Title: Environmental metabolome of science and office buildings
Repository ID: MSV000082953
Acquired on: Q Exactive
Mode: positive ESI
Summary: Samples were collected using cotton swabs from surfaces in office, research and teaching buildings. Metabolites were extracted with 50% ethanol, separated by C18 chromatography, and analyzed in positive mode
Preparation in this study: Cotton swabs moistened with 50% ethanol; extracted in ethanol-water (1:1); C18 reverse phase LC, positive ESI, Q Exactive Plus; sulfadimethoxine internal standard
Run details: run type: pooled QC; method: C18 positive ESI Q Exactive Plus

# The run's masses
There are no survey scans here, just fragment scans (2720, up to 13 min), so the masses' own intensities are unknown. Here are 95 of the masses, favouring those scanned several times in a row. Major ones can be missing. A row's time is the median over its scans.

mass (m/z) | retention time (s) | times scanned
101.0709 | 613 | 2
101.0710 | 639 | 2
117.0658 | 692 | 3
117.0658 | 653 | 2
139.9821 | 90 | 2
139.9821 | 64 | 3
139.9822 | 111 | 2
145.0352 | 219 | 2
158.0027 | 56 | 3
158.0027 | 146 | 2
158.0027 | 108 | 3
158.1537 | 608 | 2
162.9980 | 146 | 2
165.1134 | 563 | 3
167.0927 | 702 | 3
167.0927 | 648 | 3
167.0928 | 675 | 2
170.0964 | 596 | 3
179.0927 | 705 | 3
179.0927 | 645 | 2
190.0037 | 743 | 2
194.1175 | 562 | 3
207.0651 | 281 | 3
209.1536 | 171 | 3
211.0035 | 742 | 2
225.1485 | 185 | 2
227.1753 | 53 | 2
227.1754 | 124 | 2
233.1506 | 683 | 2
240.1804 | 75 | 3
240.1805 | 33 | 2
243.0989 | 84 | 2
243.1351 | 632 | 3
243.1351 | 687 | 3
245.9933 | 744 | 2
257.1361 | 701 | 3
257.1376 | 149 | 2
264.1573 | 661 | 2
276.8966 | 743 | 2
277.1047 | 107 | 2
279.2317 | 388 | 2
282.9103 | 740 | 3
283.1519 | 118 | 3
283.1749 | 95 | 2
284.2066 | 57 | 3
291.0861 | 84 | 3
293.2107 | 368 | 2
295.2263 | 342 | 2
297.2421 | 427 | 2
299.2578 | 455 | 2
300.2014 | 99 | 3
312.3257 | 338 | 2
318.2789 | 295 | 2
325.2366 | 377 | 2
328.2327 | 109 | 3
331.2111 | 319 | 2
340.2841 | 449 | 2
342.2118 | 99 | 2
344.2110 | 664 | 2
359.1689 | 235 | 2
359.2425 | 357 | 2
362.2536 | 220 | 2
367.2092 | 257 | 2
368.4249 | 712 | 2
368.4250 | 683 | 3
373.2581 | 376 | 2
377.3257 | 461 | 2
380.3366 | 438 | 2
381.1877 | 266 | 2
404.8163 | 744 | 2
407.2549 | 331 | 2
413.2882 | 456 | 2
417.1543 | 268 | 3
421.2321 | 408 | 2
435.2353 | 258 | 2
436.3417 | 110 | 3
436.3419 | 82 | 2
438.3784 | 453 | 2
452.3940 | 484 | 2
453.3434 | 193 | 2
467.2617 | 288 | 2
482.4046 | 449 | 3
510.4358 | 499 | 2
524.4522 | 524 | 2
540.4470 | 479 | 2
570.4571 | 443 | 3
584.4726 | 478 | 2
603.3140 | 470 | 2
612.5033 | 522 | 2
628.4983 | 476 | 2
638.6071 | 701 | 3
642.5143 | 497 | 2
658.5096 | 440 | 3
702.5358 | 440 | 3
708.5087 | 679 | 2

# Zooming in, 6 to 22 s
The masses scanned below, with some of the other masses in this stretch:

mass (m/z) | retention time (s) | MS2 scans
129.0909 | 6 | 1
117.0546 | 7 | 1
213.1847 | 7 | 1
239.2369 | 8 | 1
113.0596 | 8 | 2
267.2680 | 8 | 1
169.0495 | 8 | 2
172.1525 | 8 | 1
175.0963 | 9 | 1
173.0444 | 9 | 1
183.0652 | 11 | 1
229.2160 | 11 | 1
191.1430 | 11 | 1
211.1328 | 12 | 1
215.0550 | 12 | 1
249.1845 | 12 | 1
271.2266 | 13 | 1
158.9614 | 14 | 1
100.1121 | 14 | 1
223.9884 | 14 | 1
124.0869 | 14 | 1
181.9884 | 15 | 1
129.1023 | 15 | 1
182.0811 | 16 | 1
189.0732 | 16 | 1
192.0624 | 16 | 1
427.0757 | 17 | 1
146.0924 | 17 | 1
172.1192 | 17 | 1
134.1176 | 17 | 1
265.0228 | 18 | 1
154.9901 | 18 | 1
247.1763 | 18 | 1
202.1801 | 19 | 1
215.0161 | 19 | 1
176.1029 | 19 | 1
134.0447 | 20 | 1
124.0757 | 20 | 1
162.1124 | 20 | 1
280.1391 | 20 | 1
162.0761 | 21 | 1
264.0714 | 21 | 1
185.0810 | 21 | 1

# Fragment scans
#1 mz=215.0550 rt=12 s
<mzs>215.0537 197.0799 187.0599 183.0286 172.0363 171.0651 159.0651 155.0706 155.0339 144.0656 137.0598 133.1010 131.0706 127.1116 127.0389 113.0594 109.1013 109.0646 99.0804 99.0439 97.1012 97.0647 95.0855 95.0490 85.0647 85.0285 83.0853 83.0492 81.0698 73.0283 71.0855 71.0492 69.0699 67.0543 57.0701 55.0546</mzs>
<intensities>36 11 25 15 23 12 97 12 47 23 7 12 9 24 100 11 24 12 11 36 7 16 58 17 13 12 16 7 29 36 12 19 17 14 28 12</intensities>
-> Ion C9H11O6+, likely [M+H]+ of C9H10O6; structure open. Estimated probability 0.75.
Annotated peaks: 55.0546 = C4H7+ | 67.0543 = C5H7+ | 69.0699 = C5H9+ | 71.0492 = C4H7O+ | 73.0283 = C3H5O2+ | 81.0698 = C6H9+ | 83.0492 = C5H7O+ | 83.0853 = C6H11+ | 85.0285 = C4H5O2+ | 85.0647 = C5H9O+ | 95.0490 = C6H7O+ | 97.0647 = C6H9O+ | 99.0439 = C5H7O2+ | 99.0804 = C6H11O+ | 109.0646 = C7H9O+ | 113.0594 = C6H9O2+ | 127.0389 = C6H7O3+ | 131.0706 = C6H11O3+ | 137.0598 = C8H9O2+ | 155.0339 = C7H7O4+ | 159.0651 = C7H11O4+ | 171.0651 = C8H11O4+ | 172.0363 = C7H8O5+• | 183.0286 = C8H7O5+ | 187.0599 = C8H11O5+ | 215.0537 = C9H11O6+ (precursor)

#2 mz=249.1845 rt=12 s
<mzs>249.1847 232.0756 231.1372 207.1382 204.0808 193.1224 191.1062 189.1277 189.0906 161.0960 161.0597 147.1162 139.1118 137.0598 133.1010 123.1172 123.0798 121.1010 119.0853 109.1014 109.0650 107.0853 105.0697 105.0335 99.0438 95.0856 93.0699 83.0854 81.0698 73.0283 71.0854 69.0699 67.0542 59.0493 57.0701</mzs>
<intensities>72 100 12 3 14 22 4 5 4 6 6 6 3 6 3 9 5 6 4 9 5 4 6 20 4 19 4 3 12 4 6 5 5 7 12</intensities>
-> Ion C16H25O2+, likely [M+H]+ of C16H24O2; structure open.

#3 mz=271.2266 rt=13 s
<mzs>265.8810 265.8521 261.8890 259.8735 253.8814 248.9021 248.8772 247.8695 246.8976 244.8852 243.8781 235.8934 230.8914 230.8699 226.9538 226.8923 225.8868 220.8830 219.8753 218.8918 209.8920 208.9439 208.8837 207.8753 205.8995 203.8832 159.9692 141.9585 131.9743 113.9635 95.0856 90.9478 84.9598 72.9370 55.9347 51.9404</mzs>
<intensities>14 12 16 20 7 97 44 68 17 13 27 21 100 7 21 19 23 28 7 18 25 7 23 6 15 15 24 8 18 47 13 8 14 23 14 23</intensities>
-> The ion is C16H31O3+. A better scan would help confirm this. Some main peaks are unassigned, so the spectrum may be mixed.

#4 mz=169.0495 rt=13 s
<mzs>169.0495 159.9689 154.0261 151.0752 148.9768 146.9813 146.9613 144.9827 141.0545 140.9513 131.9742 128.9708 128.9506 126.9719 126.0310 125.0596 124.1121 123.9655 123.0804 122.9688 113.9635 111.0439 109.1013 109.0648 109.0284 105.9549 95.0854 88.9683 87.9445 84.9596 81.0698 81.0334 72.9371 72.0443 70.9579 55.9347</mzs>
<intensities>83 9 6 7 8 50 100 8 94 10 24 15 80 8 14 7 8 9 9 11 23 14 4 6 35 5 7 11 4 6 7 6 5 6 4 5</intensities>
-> Ion C8H9O4+, likely [M+H]+ of C8H8O4; structure open. Some main peaks are unassigned, so the spectrum may be mixed.

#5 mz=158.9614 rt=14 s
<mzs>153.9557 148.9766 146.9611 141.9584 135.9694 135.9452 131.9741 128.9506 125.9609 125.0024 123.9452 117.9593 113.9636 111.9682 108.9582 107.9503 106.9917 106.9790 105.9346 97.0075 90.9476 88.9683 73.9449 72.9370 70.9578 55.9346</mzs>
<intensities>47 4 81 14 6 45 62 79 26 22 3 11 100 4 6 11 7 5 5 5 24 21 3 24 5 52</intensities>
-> Reads as salt cluster ion. Estimated probability 0.80.

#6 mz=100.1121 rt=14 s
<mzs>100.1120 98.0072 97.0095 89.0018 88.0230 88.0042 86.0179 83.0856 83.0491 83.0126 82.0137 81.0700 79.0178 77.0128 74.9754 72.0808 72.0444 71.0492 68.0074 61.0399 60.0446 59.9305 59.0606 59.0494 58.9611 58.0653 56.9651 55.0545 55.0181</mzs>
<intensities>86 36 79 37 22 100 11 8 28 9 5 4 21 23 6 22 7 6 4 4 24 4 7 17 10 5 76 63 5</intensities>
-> Ion C6H14N+, likely [M+H]+ of C6H13N; structure open. Some main peaks are unassigned, so the spectrum may be mixed.

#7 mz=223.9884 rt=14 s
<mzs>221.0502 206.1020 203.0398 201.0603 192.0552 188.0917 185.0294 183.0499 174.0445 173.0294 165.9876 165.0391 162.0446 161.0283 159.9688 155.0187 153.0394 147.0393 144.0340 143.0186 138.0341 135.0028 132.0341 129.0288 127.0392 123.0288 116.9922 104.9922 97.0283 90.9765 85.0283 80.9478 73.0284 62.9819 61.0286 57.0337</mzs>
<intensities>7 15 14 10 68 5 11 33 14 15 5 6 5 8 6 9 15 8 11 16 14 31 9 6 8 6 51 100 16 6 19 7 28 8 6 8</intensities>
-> Reads as inorganic or metal-containing ion. A better scan would help confirm this. Estimated probability 0.78.

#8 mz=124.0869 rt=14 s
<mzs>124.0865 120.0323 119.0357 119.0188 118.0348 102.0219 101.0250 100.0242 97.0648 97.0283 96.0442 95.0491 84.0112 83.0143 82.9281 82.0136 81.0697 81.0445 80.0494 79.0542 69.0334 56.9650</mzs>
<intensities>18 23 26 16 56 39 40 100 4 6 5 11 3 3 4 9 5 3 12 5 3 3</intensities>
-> Tentative composition C6H10N3+. This spectrum alone may not be enough to confirm it. Some main peaks are unassigned, so the spectrum may be mixed.

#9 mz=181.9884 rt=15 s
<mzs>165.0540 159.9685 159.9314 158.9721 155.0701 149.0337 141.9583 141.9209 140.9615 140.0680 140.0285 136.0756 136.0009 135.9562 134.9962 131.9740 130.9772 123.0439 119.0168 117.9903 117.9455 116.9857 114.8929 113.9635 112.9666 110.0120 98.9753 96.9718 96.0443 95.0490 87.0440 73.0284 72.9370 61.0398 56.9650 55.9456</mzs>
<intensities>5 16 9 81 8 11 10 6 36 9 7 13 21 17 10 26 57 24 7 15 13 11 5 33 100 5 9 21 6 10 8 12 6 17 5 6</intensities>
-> Reads as inorganic or metal-containing ion. A better scan would help confirm this. Estimated probability 0.78.

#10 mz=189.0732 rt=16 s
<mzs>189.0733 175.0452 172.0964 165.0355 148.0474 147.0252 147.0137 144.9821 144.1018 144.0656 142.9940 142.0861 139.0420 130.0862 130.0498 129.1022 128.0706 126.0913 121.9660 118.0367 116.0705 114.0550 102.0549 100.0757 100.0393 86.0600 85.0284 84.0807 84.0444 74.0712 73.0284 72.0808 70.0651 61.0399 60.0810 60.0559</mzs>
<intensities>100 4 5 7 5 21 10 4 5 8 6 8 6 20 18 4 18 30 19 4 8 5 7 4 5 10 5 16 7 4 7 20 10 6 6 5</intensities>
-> Losses from the precursor: C3H6 to 147.0252. Small ions: 144.0656 C6H10NO3+, 130.0498 C5H8NO3+, 116.0705 C5H10NO2+, 114.0550 C5H8NO2+, 86.0600 C4H8NO+, 84.0807 C5H10N+, 84.0444 C4H6NO+, 74.0712 C2H8N3+, 70.0651 C4H8N+. No confident formula. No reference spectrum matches.

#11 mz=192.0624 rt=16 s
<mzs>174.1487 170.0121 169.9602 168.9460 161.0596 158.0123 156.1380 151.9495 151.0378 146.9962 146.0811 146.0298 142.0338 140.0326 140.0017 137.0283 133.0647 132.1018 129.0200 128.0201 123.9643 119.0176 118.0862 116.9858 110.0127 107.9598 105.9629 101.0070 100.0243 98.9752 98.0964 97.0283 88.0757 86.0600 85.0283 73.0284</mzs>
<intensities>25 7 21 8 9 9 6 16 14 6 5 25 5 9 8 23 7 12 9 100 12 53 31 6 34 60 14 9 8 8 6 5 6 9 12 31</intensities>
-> Small ions: 97.0283 C5H5O2+, 88.0757 C4H10NO+, 86.0600 C4H8NO+, 85.0283 C4H5O2+, 73.0284 C3H5O2+. No confident formula. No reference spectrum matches.

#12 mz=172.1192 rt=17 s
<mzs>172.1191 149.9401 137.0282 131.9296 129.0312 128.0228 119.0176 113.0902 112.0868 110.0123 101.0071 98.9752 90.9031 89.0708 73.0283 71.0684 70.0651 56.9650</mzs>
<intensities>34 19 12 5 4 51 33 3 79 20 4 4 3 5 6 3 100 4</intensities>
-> Ion C6H14N5O+, likely [M+H]+ of C6H13N5O; structure open. A better scan would help confirm this. Estimated probability 0.72.
Annotated peaks: 70.0651 = C4H8N+ | 89.0708 = C3H9N2O+ | 112.0868 = C5H10N3+ | 172.1191 = C6H14N5O+ (precursor)

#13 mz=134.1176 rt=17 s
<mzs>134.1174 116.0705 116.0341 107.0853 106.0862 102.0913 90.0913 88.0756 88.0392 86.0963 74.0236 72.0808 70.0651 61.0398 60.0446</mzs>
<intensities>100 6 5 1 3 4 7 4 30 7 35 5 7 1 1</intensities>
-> Tentative composition C6H16NO2+.

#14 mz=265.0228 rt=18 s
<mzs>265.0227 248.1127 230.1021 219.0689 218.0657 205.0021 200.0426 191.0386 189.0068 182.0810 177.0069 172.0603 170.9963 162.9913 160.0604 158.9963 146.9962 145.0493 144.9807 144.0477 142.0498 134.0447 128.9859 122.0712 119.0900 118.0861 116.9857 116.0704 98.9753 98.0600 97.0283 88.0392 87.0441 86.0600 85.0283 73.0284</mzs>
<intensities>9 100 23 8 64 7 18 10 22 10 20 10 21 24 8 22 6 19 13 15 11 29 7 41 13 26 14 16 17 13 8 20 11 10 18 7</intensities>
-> Likely calcium adduct ion: CaC7H13O8+. A better scan would help confirm this. Estimated probability 0.95.

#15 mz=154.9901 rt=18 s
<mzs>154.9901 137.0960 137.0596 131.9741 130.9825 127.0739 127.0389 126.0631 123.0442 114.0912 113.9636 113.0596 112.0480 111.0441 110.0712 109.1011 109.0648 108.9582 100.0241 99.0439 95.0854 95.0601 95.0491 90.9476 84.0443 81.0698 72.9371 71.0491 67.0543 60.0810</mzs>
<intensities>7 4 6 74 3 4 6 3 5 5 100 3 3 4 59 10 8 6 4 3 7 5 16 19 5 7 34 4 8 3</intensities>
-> Likely iron adduct ion: FeC4H7N2O+. Estimated probability 0.95.

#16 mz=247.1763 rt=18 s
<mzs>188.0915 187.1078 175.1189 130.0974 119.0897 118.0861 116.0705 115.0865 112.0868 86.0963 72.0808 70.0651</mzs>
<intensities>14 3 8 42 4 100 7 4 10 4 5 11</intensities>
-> Small ions: 130.0974 C5H12N3O+, 118.0861 C5H12NO2+, 116.0705 C5H10NO2+, 112.0868 C5H10N3+, 70.0651 C4H8N+. Tentative formulas, best first: C10H23N4O3+, score 0.31. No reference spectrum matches.

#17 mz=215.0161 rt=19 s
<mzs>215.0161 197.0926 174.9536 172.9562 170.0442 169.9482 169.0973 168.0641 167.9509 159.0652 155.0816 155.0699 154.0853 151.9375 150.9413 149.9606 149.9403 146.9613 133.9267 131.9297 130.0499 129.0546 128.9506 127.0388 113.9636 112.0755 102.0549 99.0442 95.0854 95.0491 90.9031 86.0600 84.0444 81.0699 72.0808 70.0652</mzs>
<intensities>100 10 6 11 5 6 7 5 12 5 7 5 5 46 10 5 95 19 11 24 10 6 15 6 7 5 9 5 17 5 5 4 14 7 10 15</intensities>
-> No confident formula. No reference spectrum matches.

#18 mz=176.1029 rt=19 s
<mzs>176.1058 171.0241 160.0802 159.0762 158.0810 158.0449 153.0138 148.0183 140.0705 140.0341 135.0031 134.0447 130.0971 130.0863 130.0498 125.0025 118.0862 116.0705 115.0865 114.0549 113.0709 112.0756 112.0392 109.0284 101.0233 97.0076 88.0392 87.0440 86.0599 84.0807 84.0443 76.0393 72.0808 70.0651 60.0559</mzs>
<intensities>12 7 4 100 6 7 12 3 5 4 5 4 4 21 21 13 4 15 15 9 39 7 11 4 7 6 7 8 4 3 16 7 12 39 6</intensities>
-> Likely Citrulline, NC(=O)NCCCC(N)C(=O)O (C6H13N3O3, [M+H]+). Estimated probability 0.82. Likely class: Carboxylic acids and derivatives.
Annotated peaks: 70.0651 = C4H8N+ | 72.0808 = C4H10N+ | 76.0393 = C2H6NO2+ | 84.0443 = C4H6NO+ | 87.0440 = C4H7O2+ | 88.0392 = C3H6NO2+ | 101.0233 = C4H5O3+ | 112.0392 = C5H6NO2+ | 113.0709 = C5H9N2O+ | 114.0549 = C5H8NO2+ | 115.0865 = C5H11N2O+ | 116.0705 = C5H10NO2+ (*CCCC(N)C(=O)O) | 130.0498 = C5H8NO3+ | 159.0762 = C6H11N2O3+
Candidates for C6H13N3O3 [M+H]+, with the chance of each: Citrulline, NC(=O)NCCCC(N)C(=O)O: 82% | something else: 18%

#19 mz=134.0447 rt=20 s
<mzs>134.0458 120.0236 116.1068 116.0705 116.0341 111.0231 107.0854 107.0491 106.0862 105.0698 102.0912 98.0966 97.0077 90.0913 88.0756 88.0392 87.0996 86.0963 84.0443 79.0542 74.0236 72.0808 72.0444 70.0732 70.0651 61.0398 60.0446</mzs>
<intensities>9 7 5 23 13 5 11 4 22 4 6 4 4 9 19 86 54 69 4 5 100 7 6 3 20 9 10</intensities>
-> [M+H]+ of C4H7NO4; a weak lead is Aspartic acid, NC(CC(=O)O)C(=O)O or something close to it.

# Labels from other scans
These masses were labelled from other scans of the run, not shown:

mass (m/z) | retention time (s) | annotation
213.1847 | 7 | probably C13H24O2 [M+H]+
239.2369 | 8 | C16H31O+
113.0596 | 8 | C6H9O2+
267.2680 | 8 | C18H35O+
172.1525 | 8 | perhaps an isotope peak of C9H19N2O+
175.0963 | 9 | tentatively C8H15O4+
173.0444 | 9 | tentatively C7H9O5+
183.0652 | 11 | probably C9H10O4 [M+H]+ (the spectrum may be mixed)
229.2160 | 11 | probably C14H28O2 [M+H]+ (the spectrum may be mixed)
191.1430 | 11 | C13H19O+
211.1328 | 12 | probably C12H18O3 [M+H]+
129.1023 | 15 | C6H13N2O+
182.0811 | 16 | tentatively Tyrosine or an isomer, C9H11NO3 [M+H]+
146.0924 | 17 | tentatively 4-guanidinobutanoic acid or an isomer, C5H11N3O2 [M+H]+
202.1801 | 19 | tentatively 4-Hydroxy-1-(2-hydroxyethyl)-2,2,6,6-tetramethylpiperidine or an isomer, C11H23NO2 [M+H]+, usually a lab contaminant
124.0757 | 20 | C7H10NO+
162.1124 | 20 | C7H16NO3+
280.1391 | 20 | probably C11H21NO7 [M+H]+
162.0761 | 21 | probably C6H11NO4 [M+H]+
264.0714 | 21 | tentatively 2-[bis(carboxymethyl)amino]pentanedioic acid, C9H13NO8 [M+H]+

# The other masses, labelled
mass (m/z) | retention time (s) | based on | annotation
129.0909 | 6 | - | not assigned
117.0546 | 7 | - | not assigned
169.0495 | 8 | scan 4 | probably C8H8O4 [M+H]+ (the spectrum may be mixed)
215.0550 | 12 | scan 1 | probably C9H10O6 [M+H]+
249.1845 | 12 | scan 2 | probably C16H24O2 [M+H]+
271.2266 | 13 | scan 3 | probably C16H31O3+ (the spectrum may be mixed)
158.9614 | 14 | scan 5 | probably a salt cluster ion
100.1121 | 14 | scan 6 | probably C6H13N [M+H]+ (the spectrum may be mixed)
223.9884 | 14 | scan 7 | probably an inorganic or metal-containing ion
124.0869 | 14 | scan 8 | tentatively C6H10N3+ (the spectrum may be mixed)
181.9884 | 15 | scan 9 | probably an inorganic or metal-containing ion
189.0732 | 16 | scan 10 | not assigned
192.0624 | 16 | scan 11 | not assigned
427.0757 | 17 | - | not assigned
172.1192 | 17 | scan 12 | probably C6H13N5O [M+H]+
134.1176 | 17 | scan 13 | tentatively C6H16NO2+
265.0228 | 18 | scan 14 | probably a calcium adduct ion
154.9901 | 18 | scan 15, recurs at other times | probably an iron adduct ion (perhaps background, or a peak's tail)
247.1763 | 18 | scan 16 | not assigned
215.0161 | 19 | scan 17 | not assigned
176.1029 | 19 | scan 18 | likely Citrulline, C6H13N3O3 [M+H]+
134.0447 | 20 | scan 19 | tentatively Aspartic acid or an isomer, C4H7NO4 [M+H]+
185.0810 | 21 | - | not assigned